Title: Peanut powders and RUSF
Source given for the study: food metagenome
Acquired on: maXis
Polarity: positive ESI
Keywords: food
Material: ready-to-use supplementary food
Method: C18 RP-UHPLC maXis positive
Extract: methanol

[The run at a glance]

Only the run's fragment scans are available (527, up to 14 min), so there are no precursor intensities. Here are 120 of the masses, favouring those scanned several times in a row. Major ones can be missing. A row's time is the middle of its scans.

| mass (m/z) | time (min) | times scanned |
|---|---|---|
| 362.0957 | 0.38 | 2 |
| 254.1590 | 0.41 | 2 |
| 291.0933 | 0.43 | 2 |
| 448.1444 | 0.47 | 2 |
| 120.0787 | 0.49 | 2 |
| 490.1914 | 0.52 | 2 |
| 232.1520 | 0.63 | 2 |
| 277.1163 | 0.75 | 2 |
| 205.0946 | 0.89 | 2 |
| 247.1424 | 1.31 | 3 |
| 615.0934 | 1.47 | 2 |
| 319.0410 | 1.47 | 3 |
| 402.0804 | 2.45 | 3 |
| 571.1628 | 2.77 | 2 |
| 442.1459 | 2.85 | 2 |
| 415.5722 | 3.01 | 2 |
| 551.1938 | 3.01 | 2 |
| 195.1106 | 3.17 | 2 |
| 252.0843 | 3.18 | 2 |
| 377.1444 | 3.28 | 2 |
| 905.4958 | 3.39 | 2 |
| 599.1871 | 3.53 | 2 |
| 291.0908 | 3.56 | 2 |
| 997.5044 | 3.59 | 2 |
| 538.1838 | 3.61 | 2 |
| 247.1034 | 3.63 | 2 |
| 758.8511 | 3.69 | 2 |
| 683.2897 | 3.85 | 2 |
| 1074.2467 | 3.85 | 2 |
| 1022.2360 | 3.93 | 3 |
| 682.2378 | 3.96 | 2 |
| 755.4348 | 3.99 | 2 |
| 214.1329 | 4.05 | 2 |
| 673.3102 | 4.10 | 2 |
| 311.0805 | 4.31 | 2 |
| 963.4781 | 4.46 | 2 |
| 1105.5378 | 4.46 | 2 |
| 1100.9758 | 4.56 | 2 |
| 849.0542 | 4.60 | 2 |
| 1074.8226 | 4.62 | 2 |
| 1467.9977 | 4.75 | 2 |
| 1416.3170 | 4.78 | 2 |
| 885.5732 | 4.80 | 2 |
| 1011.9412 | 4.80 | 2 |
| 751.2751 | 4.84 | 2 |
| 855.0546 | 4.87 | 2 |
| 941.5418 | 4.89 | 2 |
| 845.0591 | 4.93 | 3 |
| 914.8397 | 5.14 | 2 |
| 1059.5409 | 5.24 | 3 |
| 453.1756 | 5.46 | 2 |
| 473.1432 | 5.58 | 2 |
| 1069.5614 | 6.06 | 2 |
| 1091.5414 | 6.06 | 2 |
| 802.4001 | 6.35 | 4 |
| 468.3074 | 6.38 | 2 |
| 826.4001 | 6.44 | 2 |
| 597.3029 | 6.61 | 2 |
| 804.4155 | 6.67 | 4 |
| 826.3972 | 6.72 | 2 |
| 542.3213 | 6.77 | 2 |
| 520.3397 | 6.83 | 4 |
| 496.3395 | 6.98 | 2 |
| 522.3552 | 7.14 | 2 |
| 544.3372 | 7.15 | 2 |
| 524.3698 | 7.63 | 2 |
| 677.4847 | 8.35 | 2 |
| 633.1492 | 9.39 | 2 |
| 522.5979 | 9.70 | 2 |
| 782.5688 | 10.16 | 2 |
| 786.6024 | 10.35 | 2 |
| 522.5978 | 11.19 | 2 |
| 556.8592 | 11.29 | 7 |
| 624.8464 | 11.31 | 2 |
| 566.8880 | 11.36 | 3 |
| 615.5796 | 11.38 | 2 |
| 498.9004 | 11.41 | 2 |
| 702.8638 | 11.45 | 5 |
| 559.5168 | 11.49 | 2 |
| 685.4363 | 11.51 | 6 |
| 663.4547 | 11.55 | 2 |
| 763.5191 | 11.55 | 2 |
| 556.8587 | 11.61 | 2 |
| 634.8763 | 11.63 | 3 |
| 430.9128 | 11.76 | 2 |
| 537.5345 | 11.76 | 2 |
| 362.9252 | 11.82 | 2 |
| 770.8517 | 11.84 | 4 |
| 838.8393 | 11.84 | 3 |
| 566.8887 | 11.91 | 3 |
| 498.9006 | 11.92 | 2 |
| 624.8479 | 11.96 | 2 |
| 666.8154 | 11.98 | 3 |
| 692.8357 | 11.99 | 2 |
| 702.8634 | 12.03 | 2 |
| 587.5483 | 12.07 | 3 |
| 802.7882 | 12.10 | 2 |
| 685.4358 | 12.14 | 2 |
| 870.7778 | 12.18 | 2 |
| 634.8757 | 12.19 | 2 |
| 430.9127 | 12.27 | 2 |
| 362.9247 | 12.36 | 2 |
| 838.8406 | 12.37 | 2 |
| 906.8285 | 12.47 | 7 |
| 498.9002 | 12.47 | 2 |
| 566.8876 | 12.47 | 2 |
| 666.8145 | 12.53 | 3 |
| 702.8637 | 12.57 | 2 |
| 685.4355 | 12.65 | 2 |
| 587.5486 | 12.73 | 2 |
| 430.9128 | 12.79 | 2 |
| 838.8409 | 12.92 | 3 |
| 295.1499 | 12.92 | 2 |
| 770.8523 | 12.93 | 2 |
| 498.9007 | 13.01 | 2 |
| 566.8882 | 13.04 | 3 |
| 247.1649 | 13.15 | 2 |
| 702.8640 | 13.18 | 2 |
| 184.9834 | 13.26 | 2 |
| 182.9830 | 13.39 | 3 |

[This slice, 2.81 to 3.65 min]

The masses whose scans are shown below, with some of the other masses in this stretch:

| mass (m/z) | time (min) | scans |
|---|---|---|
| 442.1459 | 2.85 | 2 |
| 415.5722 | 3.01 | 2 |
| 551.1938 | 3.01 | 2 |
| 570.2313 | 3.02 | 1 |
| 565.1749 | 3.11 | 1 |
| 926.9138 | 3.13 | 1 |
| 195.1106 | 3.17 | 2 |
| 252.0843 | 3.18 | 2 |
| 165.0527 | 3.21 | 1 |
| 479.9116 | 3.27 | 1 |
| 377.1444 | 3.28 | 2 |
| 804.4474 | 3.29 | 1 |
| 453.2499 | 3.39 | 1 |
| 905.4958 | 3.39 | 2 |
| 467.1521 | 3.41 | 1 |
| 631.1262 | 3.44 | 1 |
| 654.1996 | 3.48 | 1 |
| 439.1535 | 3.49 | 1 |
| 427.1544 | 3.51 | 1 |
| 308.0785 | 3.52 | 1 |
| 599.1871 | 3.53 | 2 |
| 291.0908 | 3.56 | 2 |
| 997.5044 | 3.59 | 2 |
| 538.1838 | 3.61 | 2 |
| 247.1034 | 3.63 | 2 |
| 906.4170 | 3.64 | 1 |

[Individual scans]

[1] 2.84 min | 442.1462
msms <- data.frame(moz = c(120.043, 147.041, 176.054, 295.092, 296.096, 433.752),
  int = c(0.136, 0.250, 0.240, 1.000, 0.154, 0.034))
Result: Best structure, with high confidence: folic acid, Nc1nc(=O)c2nc(CNc3ccc(C(=O)NC(CCC(=O)O)C(=O)O)cc3)cnc2[nH]1 (C19H19N7O6, [M+H]+).
Possible structures for C19H19N7O6 [M+H]+ (probability):
- folic acid, Nc1nc(=O)c2nc(CNc3ccc(C(=O)NC(CCC(=O)O)C(=O)O)cc3)cnc2[nH]1: 96%
- not listed: 4%
Peaks:
- 120.043 C7H6NO+

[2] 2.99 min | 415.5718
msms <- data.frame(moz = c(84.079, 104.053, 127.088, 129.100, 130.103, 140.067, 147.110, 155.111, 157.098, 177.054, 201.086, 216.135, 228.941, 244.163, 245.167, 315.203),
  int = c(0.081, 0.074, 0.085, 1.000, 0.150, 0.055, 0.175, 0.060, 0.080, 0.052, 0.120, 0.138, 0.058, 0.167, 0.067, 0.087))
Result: Small ions: 147.110 C6H15N2O2+, 84.079 C5H10N+. Formula: undetermined. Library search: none.

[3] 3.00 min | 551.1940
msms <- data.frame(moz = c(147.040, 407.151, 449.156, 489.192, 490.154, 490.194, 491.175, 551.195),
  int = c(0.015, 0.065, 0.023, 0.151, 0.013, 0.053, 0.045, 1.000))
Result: C21H36NaO15+; most likely C21H36O15 as [M+Na]+. No structure assigned.
Peaks:
- 551.195 precursor
- 491.175 C21H31O13+
- 489.192 C20H34NaO12+ (loss of CH2O3)
- 147.040 C7H8NaO2+

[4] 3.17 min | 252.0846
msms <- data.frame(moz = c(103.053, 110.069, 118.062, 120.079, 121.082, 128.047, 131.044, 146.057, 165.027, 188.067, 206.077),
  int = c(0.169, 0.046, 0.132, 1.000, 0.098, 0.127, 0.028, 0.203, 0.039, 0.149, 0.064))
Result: [M+H]+ of C12H13NO5; best candidate, uncertain: n-carboxyacetyl-d-phenylalanine, O=C(O)CC(=O)NC(Cc1ccccc1)C(=O)O.
Possible structures for C12H13NO5 [M+H]+ (probability):
- n-carboxyacetyl-d-phenylalanine, O=C(O)CC(=O)NC(Cc1ccccc1)C(=O)O: 52%
- not listed: 48%
Peaks:
- 188.067 C11H10NO2+ (loss of CH2O2 + H2O)
- 146.057 C9H8NO+
- 128.047 C9H6N+
- 120.079 C8H10N+
- 118.062 C8H8N+
- 103.053 C8H7+

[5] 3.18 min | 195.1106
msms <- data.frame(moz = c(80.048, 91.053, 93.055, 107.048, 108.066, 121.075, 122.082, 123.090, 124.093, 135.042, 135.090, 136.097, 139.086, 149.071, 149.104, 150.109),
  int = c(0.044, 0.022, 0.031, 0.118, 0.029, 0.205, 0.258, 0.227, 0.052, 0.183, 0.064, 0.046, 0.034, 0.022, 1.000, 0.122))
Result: C10H15N2O2+; most likely C10H14N2O2 as [M+H]+. No structure assigned.
Possible structures for C10H14N2O2 [M+H]+ (probability):
- 4-(5,6-dimethylpyrazin-2-yl)butanoic acid, Cc1ncc(CCCC(=O)O)nc1C: 10%
- Cc1cnc(C)c(CCCC(=O)O)n1 (in silico): 7%
- Cc1cnc(CCCC(=O)O)c(C)n1 (in silico): 4%
- not listed: 79%
Peaks:
- 149.104 C9H13N2+ (loss of CH2O2)
- 135.090 C8H11N2+ (loss of C2H4O2)
- 135.042 C8H7O2+ (loss of C2H8N2)
- 123.090 C7H11N2+ (loss of C3H4O2)
- 121.075 C7H9N2+ (loss of C3H6O2)
- 107.048 C7H7O+ (loss of C3H8N2O)
- 80.048 C5H6N+

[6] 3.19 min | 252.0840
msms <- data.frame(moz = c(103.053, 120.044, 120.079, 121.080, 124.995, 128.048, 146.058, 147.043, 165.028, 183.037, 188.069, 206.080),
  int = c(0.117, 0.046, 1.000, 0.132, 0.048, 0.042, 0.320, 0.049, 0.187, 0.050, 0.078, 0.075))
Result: [M+H]+ of C12H13NO5; best candidate, uncertain: n-carboxyacetyl-d-phenylalanine, O=C(O)CC(=O)NC(Cc1ccccc1)C(=O)O.
Possible structures for C12H13NO5 [M+H]+ (probability):
- n-carboxyacetyl-d-phenylalanine, O=C(O)CC(=O)NC(Cc1ccccc1)C(=O)O: 50%
- not listed: 50%
Peaks:
- 206.080 C11H12NO3+ (loss of CH2O2)
- 188.069 C11H10NO2+ (loss of CH2O2 + H2O)
- 147.043 C9H7O2+
- 146.058 C9H8NO+
- 128.048 C9H6N+
- 120.079 C8H10N+
- 120.044 C7H6NO+
- 103.053 C8H7+

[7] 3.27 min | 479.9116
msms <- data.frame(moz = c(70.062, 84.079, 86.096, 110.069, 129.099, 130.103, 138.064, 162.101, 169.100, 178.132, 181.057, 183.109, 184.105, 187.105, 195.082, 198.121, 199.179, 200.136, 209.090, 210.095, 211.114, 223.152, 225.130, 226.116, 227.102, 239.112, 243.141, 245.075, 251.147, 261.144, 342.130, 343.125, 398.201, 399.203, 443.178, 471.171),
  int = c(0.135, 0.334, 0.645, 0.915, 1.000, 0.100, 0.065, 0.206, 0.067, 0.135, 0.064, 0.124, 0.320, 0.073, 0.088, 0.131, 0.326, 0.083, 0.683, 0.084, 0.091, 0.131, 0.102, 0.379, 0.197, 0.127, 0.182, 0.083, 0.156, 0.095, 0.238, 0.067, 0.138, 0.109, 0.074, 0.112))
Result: Small ions: 169.100 C13H13+, 86.096 C5H12N+, 84.079 C5H10N+. Possible markers: 86.096 (leucine or isoleucine immonium), 84.079 (lysine or pipecolate immonium). Formula: undetermined. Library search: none.

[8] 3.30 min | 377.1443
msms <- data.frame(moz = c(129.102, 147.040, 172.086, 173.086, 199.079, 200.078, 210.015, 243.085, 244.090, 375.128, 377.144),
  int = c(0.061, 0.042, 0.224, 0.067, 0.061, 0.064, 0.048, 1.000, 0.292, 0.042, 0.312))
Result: Best structure, with high confidence: Riboflavin, Cc1cc2nc3c(=O)[nH]c(=O)nc-3n(CC(O)C(O)C(O)CO)c2cc1C (C17H20N4O6, [M+H]+).
Possible structures for C17H20N4O6 [M+H]+ (probability):
- Riboflavin, Cc1cc2nc3c(=O)[nH]c(=O)nc-3n(CC(O)C(O)C(O)CO)c2cc1C: 93%
- not listed: 7%
Peaks:
- 377.144 precursor
- 199.079 C7H11N4O3+
- 147.040 C4H7N2O4+
- 129.102 C6H13N2O+

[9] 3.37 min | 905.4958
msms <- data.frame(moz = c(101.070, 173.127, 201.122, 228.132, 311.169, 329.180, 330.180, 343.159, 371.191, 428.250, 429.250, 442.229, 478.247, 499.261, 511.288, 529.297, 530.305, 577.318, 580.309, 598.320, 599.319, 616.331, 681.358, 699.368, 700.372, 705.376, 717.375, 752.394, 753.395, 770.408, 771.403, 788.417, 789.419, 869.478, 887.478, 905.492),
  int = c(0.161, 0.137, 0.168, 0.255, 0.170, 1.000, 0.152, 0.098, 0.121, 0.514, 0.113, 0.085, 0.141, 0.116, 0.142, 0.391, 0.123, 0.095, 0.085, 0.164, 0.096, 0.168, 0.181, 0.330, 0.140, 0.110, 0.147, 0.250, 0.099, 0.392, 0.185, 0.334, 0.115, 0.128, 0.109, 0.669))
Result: C38H69N10O15+; most likely C38H68N10O15 as [M+H]+. No structure assigned.
Possible structures for C38H68N10O15 [M+H]+ (probability):
- CC(NC(=O)C(NC(=O)C(CO)NC(=O)C(NC(=O)C(NC(=O)C(CCC(N)=O)NC(=O)C(NC(=O)C(N)C(C)O)C(C)C)C(C)C)C(C)O)C(C)O)C(=O)NC(C(=O)O)C(C)C: 10%
- CC(C)CC(NC(=O)C(N)CO)C(=O)NC(CCC(N)=O)C(=O)NC(C(=O)NC(C(=O)NC(CO)C(=O)NC(C(=O)NC(C)C(=O)NC(C(=O)O)C(C)C)C(C)O)C(C)O)C(C)C (in silico): 4%
- not listed: 86%
Peaks:
- 905.492 precursor
- 887.478 C38H67N10O14+ (loss of H2O)
- 228.132 C10H18N3O3+
- 201.122 C9H17N2O3+
- 173.127 C8H17N2O2+
- 101.070 C4H9N2O+

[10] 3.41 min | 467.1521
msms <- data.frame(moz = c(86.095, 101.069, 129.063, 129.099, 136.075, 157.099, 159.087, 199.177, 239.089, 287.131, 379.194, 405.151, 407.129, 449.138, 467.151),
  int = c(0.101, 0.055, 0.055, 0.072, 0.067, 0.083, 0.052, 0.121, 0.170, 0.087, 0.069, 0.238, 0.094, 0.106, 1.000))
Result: Precursor loses H2O to 449.138, C2H4O2 to 407.129. Small ions: 101.069 C4H9N2O+, 86.095 C5H12N+. Possible markers: 86.095 (leucine or isoleucine immonium). Formula candidates: C18H23N6O9+, score 0.34; C18H28KN4O8+, score 0.10. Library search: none.

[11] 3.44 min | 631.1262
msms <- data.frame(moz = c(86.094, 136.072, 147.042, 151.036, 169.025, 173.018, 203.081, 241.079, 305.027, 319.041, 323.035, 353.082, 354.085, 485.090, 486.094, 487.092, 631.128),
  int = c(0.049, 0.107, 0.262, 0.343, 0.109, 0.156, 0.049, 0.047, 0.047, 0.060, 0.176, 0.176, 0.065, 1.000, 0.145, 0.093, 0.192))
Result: Formula candidates: C27H28NaO16+, score 0.50. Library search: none.

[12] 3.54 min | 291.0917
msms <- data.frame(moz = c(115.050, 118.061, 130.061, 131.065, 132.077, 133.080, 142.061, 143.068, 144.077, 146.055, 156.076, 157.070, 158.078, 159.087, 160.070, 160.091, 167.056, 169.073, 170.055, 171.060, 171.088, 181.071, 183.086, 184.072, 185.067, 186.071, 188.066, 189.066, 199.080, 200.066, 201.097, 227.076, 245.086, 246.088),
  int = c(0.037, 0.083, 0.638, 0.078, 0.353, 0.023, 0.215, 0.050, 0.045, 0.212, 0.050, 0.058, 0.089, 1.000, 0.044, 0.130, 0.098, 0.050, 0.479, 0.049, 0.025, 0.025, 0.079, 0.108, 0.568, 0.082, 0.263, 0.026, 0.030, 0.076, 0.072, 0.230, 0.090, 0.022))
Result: Formula candidates: C9H15N4O7+, score 0.10. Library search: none.

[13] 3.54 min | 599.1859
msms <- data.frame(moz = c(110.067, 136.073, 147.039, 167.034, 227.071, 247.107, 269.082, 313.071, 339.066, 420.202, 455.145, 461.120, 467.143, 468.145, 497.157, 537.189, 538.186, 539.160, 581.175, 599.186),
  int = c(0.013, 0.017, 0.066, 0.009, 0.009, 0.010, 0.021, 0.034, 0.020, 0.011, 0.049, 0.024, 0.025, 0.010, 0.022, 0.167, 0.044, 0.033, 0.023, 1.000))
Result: Precursor loses C2H4O2 to 539.160, C5H8O4 to 467.143. Formula candidates: C29H31N2O12+, score 0.19; C20H36N2NaO17+, score 0.10. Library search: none.

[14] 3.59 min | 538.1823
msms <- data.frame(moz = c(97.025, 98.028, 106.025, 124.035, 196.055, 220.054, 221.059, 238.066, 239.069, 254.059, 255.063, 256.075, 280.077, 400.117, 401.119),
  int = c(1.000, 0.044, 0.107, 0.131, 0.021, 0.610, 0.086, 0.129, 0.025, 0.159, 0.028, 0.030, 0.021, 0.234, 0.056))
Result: Formula candidates: C30H29NNaO7+, score 0.10. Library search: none.

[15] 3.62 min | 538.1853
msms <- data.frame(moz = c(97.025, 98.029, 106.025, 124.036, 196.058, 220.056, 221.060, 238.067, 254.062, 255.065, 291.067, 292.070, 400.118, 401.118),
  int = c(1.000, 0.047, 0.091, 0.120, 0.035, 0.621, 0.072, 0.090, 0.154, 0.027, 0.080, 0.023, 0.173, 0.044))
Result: C25H32NO12+; most likely C25H31NO12 as [M+H]+. No structure assigned. This scan alone may not settle the call.
Possible structures for C25H31NO12 [M+H]+ (probability):
- O=C(OCC1(O)COC(OC2C(Oc3ccc(CCO)cc3)OC(CO)C(O)C2O)C1O)c1cccnc1: 45%
- O=C(OCC1(O)COC(OC2C(Oc3ccc(CCO)cc3)OC(CO)C(O)C2O)C1O)c1ccccn1: 7%
- not listed: 48%
Peaks:
- 400.118 C17H22NO10+
- 291.067 C11H15O9+
- 254.062 C11H12NO6+
- 238.067 C11H12NO5+
- 124.036 C6H6NO2+

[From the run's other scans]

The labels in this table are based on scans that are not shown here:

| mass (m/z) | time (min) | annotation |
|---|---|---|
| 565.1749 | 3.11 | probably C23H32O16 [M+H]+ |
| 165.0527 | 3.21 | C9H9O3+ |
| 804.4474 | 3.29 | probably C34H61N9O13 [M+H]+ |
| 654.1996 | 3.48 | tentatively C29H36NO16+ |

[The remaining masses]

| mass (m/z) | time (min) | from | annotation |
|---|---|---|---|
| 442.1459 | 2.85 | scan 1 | folic acid, C19H19N7O6 [M+H]+ |
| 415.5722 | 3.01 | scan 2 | unlabelled |
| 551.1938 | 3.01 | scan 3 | probably C21H36O15 [M+Na]+ |
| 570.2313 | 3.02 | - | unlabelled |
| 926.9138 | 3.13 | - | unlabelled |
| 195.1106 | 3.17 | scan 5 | probably C10H14N2O2 [M+H]+ |
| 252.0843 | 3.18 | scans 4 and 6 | tentatively n-carboxyacetyl-d-phenylalanine, C12H13NO5 [M+H]+ |
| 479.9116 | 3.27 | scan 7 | unlabelled |
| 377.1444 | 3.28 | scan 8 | Riboflavin, C17H20N4O6 [M+H]+ |
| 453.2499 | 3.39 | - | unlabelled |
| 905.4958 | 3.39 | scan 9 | probably C38H68N10O15 [M+H]+ |
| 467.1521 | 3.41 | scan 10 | unlabelled |
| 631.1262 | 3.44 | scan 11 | unlabelled |
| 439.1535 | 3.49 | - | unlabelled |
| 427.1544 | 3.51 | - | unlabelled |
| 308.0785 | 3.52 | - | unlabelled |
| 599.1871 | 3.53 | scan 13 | unlabelled |
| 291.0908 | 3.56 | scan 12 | unlabelled |
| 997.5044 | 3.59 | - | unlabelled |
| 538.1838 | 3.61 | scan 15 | probably C25H31NO12 [M+H]+ |
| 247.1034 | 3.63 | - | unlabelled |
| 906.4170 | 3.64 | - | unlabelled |